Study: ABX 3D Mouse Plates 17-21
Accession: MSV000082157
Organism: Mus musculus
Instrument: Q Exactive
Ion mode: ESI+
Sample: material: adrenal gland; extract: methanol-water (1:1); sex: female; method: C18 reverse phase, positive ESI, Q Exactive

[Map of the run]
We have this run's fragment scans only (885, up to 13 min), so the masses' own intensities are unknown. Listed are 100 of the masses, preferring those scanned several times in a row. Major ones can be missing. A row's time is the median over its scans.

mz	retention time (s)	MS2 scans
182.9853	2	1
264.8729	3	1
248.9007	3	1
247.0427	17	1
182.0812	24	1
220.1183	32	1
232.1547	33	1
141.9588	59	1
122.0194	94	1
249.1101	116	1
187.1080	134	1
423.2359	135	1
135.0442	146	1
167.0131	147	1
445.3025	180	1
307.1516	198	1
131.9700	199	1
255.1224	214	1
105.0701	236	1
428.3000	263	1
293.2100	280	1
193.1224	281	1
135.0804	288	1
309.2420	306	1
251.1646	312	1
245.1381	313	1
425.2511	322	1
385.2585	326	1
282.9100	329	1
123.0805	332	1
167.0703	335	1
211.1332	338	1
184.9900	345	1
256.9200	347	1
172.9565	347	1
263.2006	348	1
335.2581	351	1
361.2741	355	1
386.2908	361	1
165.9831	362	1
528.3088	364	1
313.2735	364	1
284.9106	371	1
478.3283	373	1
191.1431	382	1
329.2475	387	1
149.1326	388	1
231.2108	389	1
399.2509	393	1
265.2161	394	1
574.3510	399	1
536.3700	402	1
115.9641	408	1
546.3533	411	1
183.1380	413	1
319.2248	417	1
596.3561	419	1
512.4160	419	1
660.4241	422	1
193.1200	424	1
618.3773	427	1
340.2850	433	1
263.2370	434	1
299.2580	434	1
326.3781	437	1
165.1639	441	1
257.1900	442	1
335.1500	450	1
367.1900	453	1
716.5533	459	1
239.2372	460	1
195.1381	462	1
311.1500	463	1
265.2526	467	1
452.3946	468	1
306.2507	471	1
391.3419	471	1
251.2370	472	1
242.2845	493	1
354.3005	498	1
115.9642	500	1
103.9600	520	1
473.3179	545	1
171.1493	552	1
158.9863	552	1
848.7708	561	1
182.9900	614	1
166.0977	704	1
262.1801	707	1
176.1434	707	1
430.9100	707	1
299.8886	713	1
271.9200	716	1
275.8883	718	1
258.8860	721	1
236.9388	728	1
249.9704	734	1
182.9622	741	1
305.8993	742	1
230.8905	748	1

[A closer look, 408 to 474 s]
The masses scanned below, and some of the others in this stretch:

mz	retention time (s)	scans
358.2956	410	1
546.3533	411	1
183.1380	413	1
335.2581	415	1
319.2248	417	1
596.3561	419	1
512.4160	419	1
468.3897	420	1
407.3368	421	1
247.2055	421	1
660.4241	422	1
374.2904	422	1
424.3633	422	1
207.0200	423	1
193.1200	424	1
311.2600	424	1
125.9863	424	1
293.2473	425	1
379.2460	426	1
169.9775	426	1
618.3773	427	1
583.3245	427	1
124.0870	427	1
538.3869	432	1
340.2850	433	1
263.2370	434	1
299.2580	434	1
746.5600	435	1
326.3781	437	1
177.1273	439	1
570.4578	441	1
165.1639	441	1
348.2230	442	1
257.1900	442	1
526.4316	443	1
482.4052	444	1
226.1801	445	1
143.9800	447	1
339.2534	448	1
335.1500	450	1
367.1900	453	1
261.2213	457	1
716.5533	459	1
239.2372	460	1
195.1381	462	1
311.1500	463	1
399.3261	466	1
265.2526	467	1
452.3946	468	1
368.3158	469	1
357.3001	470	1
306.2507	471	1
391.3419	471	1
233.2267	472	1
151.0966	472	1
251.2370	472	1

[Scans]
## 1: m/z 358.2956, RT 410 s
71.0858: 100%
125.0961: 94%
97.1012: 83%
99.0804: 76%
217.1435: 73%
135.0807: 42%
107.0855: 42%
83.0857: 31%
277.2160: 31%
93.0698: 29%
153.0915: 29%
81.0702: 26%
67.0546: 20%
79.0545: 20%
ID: Composition C20H40NO4+; not identified further. Likely class: Fatty Acyls.
Fragment ions: 277.2160 C18H29O2+ | 217.1435 C11H21O4+ | 153.0915 C9H13O2+ | 135.0807 C9H11O+ | 125.0961 C8H13O+ | 107.0855 C8H11+ | 99.0804 C6H11O+ | 97.1012 C7H13+ | 93.0698 C7H9+ | 83.0857 C6H11+ | 81.0702 C6H9+ | 79.0545 C6H7+ | 71.0858 C5H11+ | 67.0546 C5H7+

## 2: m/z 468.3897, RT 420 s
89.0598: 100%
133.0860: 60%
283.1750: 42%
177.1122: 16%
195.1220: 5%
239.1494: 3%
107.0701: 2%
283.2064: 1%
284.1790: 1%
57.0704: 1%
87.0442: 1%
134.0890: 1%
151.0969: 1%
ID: C24H54NO7+; most likely C24H50O7 as [M+NH4]+. No structure assigned.
Candidates for C24H50O7 [M+NH4]+, with the chance of each: 38% Hexaethylene glycol monododecyl ether, CCCCCCCCCCCCOCCOCCOCCOCCOCCOCCO | 5% CCCCCCCCCCC(C)OCCOCCOCCOCCOCCOCCO (in silico) | 57% not listed
Fragment ions: 283.1750 C12H27O7+ | 195.1220 C8H19O5+

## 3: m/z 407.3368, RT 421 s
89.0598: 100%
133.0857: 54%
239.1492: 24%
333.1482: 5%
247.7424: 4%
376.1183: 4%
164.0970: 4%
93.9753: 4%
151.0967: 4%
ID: Likely Laureth-5, CCCCCCCCCCCCOCCOCCOCCOCCOCCO or a close isomer (C22H46O6, [M+H]+). Likely class: Organooxygen compounds.
Fragment ions: 239.1492 C10H23O6+

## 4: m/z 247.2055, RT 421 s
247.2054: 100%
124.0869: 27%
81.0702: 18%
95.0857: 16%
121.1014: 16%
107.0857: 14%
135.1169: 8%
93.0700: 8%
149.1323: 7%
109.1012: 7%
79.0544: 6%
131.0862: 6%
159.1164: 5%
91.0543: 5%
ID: Composition C17H27O+; not identified further.
Fragment ions: 247.2054 precursor | 159.1164 C12H15+ | 149.1323 C11H17+ | 135.1169 C10H15+ | 131.0862 C10H11+ | 121.1014 C9H13+ | 109.1012 C8H13+ | 107.0857 C8H11+ | 95.0857 C7H11+ | 93.0700 C7H9+ | 91.0543 C7H7+ | 81.0702 C6H9+ | 79.0544 C6H7+

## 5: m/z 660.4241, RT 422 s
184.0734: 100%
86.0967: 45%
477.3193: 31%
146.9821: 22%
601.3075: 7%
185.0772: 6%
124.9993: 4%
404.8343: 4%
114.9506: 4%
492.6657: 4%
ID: Tentatively the lipid PC 26:3;O (C34H62NO9P, [M+H]+). This ion alone may not settle the call.
Fragment ions: 184.0734 C5H15NO4P+ | 124.9993 C2H6O4P+ | 86.0967 C5H12N+

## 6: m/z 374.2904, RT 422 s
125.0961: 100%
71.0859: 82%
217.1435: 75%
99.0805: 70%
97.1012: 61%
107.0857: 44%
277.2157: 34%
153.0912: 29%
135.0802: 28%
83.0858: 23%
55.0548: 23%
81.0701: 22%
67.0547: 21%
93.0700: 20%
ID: C20H40NO5+; most likely C20H36O5 as [M+NH4]+. No structure assigned.
Fragment ions: 277.2157 C18H29O2+ | 217.1435 C11H21O4+ | 153.0912 C9H13O2+ | 135.0802 C9H11O+ | 125.0961 C8H13O+ | 107.0857 C8H11+ | 99.0805 C6H11O+ | 97.1012 C7H13+ | 93.0700 C7H9+ | 83.0858 C6H11+ | 81.0701 C6H9+ | 71.0859 C5H11+ | 67.0547 C5H7+ | 55.0548 C4H7+

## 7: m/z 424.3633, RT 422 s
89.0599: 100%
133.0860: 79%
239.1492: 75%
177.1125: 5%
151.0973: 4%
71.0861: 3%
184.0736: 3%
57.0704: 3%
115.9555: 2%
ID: Appears at about the same time as scan 3, and the two masses fit one molecule, C22H46O6, as [M+H]+ there and [M+NH4]+ here. Likely Laureth-5, CCCCCCCCCCCCOCCOCCOCCOCCOCCO or a close isomer (C22H46O6, [M+NH4]+). Likely class: Organooxygen compounds.
Candidates for C22H46O6 [M+NH4]+, with the chance of each: 49% Laureth-5, CCCCCCCCCCCCOCCOCCOCCOCCOCCO | 17% CCCCCCCCCCC(C)OCCOCCOCCOCCOCCO | 9% CCCCCCCCCC(CC)OCCOCCOCCOCCOCCO | 4% CCCCCCCC(CCCC)OCCOCCOCCOCCOCCO | 21% not listed
Fragment ions: 239.1492 C10H23O6+

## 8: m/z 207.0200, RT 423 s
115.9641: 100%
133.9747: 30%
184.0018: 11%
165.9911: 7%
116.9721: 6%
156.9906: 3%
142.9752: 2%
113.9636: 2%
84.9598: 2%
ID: Likely inorganic or metal-containing ion. A better scan would help confirm this.

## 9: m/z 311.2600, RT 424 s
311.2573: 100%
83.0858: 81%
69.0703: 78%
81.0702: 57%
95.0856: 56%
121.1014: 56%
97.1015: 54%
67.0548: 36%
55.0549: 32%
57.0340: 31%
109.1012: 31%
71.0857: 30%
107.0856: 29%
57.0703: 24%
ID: Tentative composition C19H35O3+.
Fragment ions: 311.2573 precursor | 121.1014 C9H13+ | 109.1012 C8H13+ | 107.0856 C8H11+ | 97.1015 C7H13+ | 95.0856 C7H11+ | 83.0858 C6H11+ | 81.0702 C6H9+ | 71.0857 C5H11+ | 69.0703 C5H9+ | 67.0548 C5H7+ | 57.0703 C4H9+ | 57.0340 C3H5O+ | 55.0549 C4H7+

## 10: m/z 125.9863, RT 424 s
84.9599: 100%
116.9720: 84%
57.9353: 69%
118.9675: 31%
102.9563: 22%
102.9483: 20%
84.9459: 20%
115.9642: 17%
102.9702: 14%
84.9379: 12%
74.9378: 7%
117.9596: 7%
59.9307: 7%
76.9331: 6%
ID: Likely inorganic or metal-containing ion.

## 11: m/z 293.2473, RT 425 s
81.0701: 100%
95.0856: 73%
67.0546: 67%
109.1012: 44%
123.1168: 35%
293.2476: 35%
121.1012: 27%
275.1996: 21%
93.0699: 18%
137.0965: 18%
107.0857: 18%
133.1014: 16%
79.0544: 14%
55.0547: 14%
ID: Tentatively the lipid FA 18:3 methyl ester (C19H32O2, [M+H]+).
Fragment ions: 293.2476 precursor | 137.0965 C9H13O+ | 133.1014 C10H13+ | 123.1168 C9H15+ | 121.1012 C9H13+ | 109.1012 C8H13+ | 107.0857 C8H11+ | 95.0856 C7H11+ | 93.0699 C7H9+ | 81.0701 C6H9+ | 79.0544 C6H7+ | 67.0546 C5H7+ | 55.0547 C4H7+

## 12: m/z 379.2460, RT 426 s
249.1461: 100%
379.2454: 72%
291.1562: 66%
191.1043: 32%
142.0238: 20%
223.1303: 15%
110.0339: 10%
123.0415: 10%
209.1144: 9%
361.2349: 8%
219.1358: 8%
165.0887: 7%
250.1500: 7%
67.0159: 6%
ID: Elutes with scan 6, and together they fit one molecule, C20H36O5, as [M+NH4]+ there and [M+Na]+ here. The ion is then C20H36NaO5+.
Candidates for C20H36O5 [M+Na]+, with the chance of each: 10% PGF1alpha (LMFA03010137), CCCCCC(O)C=CC1C(O)CC(O)C1CCCCCCC(=O)O | 90% not listed
Fragment ions: 379.2454 precursor | 361.2349 C20H34NaO4+ | 291.1562 C15H24NaO4+ | 249.1461 C13H22NaO3+ | 223.1303 C11H20NaO3+ | 219.1358 C12H20NaO2+ | 209.1144 C10H18NaO3+ | 191.1043 C10H16NaO2+ | 165.0887 C8H14NaO2+ | 123.0415 C5H8NaO2+ | 67.0159 C2H4NaO+

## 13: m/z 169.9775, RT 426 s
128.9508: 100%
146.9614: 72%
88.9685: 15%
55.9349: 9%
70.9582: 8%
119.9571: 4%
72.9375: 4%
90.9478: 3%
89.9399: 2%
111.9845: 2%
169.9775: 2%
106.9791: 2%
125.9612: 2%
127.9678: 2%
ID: Likely inorganic or metal-containing ion.

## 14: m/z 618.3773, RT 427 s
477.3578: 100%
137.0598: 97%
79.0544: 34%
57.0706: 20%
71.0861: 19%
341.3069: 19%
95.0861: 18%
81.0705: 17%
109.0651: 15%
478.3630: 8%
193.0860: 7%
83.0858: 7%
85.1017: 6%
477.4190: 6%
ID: C31H57NO9P+; most likely C31H56NO9P as [M+H]+. No structure assigned. Likely class: Glycerophospholipids.
Fragment ions: 477.3578 C29H49O5+ | 341.3069 C24H39N+• | 193.0860 C11H13O3+ | 137.0598 C8H9O2+ | 109.0651 C7H9O+ | 95.0861 C7H11+ | 85.1017 C6H13+ | 83.0858 C6H11+ | 81.0705 C6H9+ | 79.0544 C6H7+ | 71.0861 C5H11+ | 57.0706 C4H9+

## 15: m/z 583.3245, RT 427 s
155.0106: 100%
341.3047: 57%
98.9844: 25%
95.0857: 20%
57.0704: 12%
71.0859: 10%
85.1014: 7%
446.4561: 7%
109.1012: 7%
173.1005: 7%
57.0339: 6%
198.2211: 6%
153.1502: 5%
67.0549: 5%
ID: Likely the lipid LPI 18:0 (C27H53O12P, [M+H-H2O]+).
Fragment ions: 341.3047 C21H41O3+ | 155.0106 C3H8O5P+ | 109.1012 C8H13+ | 98.9844 H4O4P+ | 95.0857 C7H11+ | 85.1014 C6H13+ | 71.0859 C5H11+ | 67.0549 C5H7+ | 57.0704 C4H9+ | 57.0339 C3H5O+

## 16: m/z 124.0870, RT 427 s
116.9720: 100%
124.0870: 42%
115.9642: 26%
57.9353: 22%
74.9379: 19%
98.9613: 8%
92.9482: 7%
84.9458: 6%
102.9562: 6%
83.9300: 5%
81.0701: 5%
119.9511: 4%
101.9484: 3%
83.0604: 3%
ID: Likely inorganic or metal-containing ion.

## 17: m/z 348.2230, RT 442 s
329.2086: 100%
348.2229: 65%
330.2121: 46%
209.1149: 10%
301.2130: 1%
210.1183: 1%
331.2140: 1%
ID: Tentative composition C19H32NaO4+. The selected precursor is its M+1 isotope peak.

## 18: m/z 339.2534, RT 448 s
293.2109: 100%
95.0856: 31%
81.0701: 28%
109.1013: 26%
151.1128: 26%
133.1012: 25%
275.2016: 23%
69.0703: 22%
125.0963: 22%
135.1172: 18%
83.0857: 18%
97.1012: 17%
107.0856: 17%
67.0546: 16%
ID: C20H35O4+; most likely C20H34O4 as [M+H]+. No structure assigned.
Fragment ions: 293.2109 C18H29O3+ | 275.2016 C18H27O2+ | 151.1128 C10H15O+ | 135.1172 C10H15+ | 133.1012 C10H13+ | 125.0963 C8H13O+ | 109.1013 C8H13+ | 107.0856 C8H11+ | 97.1012 C7H13+ | 95.0856 C7H11+ | 83.0857 C6H11+ | 81.0701 C6H9+ | 69.0703 C5H9+ | 67.0546 C5H7+

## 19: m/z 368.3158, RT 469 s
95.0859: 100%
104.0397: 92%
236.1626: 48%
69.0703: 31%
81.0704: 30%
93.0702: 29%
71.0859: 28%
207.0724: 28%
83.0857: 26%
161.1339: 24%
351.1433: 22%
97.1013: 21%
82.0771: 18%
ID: Composition C22H42NO3+; not identified further.
Fragment ions: 97.1013 C7H13+ | 95.0859 C7H11+ | 93.0702 C7H9+ | 83.0857 C6H11+ | 81.0704 C6H9+ | 71.0859 C5H11+ | 69.0703 C5H9+

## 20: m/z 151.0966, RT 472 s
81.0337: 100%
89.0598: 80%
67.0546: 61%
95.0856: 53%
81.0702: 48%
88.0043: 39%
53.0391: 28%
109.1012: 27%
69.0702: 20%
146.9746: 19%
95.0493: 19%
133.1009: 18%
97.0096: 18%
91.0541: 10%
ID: C6H15O4+; most likely C6H14O4 as [M+H]+. No structure assigned. Likely class: Organooxygen compounds.
Candidates for C6H14O4 [M+H]+, with the chance of each: 47% Triethylene glycol, OCCOCCOCCO | 6% 1-[1-(1-hydroxyethoxy)ethoxy]ethanol, CC(O)OC(C)OC(C)O | 47% not listed
Fragment ions: 89.0598 C4H9O2+ | 81.0337 C5H5O+ | 69.0702 C5H9+ | 67.0546 C5H7+ | 53.0391 C4H5+

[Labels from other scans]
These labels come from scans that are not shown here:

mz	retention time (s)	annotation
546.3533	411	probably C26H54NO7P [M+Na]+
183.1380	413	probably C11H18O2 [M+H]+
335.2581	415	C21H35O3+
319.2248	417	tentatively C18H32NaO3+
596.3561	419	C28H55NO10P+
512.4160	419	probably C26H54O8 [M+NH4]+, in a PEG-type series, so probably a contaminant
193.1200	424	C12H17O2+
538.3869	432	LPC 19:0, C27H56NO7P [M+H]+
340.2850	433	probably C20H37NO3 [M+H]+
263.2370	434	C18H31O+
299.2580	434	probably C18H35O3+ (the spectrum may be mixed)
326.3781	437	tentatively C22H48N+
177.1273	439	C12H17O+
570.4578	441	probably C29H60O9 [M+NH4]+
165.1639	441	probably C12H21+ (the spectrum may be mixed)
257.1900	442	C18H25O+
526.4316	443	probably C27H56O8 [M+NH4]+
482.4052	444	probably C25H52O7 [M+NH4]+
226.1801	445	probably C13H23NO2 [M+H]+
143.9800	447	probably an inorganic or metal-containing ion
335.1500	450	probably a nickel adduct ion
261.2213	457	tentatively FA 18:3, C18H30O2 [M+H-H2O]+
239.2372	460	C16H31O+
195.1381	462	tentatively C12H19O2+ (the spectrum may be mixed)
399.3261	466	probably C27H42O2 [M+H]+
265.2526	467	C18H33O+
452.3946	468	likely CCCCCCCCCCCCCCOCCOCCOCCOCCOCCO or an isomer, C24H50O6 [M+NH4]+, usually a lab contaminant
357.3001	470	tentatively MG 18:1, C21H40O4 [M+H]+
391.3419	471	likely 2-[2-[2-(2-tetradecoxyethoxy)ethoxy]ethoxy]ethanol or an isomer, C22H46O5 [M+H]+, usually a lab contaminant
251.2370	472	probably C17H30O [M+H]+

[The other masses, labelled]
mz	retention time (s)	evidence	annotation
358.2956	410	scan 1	C20H40NO4+
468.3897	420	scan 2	probably C24H50O7 [M+NH4]+, in a PEG-type series, so probably a contaminant
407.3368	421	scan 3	likely Laureth-5 or an isomer, C22H46O6 [M+H]+, usually a lab contaminant
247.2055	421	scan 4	C17H27O+
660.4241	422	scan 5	tentatively PC 26:3;O, C34H62NO9P [M+H]+
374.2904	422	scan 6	probably C20H36O5 [M+NH4]+
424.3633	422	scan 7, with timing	probably [M+NH4]+ of the molecule that gives 407.3368 (likely Laureth-5 or an isomer), usually a lab contaminant
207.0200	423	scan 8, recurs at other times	probably an inorganic or metal-containing ion (perhaps background, or a peak's tail)
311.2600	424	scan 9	tentatively C19H35O3+
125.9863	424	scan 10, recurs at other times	probably an inorganic or metal-containing ion (perhaps background, or a peak's tail)
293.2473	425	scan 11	tentatively FA 18:3 methyl ester, C19H32O2 [M+H]+
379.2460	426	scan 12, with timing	probably [M+Na]+ of the molecule that gives 374.2904 (C20H36O5)
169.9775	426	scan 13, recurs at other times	probably an inorganic or metal-containing ion (perhaps background, or a peak's tail)
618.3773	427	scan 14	probably C31H56NO9P [M+H]+
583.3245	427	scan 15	likely LPI 18:0, C27H53O12P [M+H-H2O]+
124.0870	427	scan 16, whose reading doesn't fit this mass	unknown
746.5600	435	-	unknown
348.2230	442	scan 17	perhaps an isotope peak of C19H32NaO4+
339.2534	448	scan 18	probably C20H34O4 [M+H]+
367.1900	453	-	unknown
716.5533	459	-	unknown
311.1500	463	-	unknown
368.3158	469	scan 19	C22H42NO3+
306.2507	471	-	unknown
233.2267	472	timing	probably [M+H-H2O]+ of the molecule that gives 251.2370 (C17H30O)
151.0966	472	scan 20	probably C6H14O4 [M+H]+

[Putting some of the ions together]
- At 421 s, 2 masses probably come from one molecule, likely Laureth-5 or an isomer (C22H46O6), usually a lab contaminant: 407.3368 [M+H]+ and 424.3633 [M+NH4]+.
- At 422 s, 2 masses probably come from one molecule, C20H36O5: 374.2904 [M+NH4]+ and 379.2460 [M+Na]+.
- At 472 s, 2 masses probably come from one molecule, C17H30O: 251.2370 [M+H]+ and 233.2267 [M+H-H2O]+.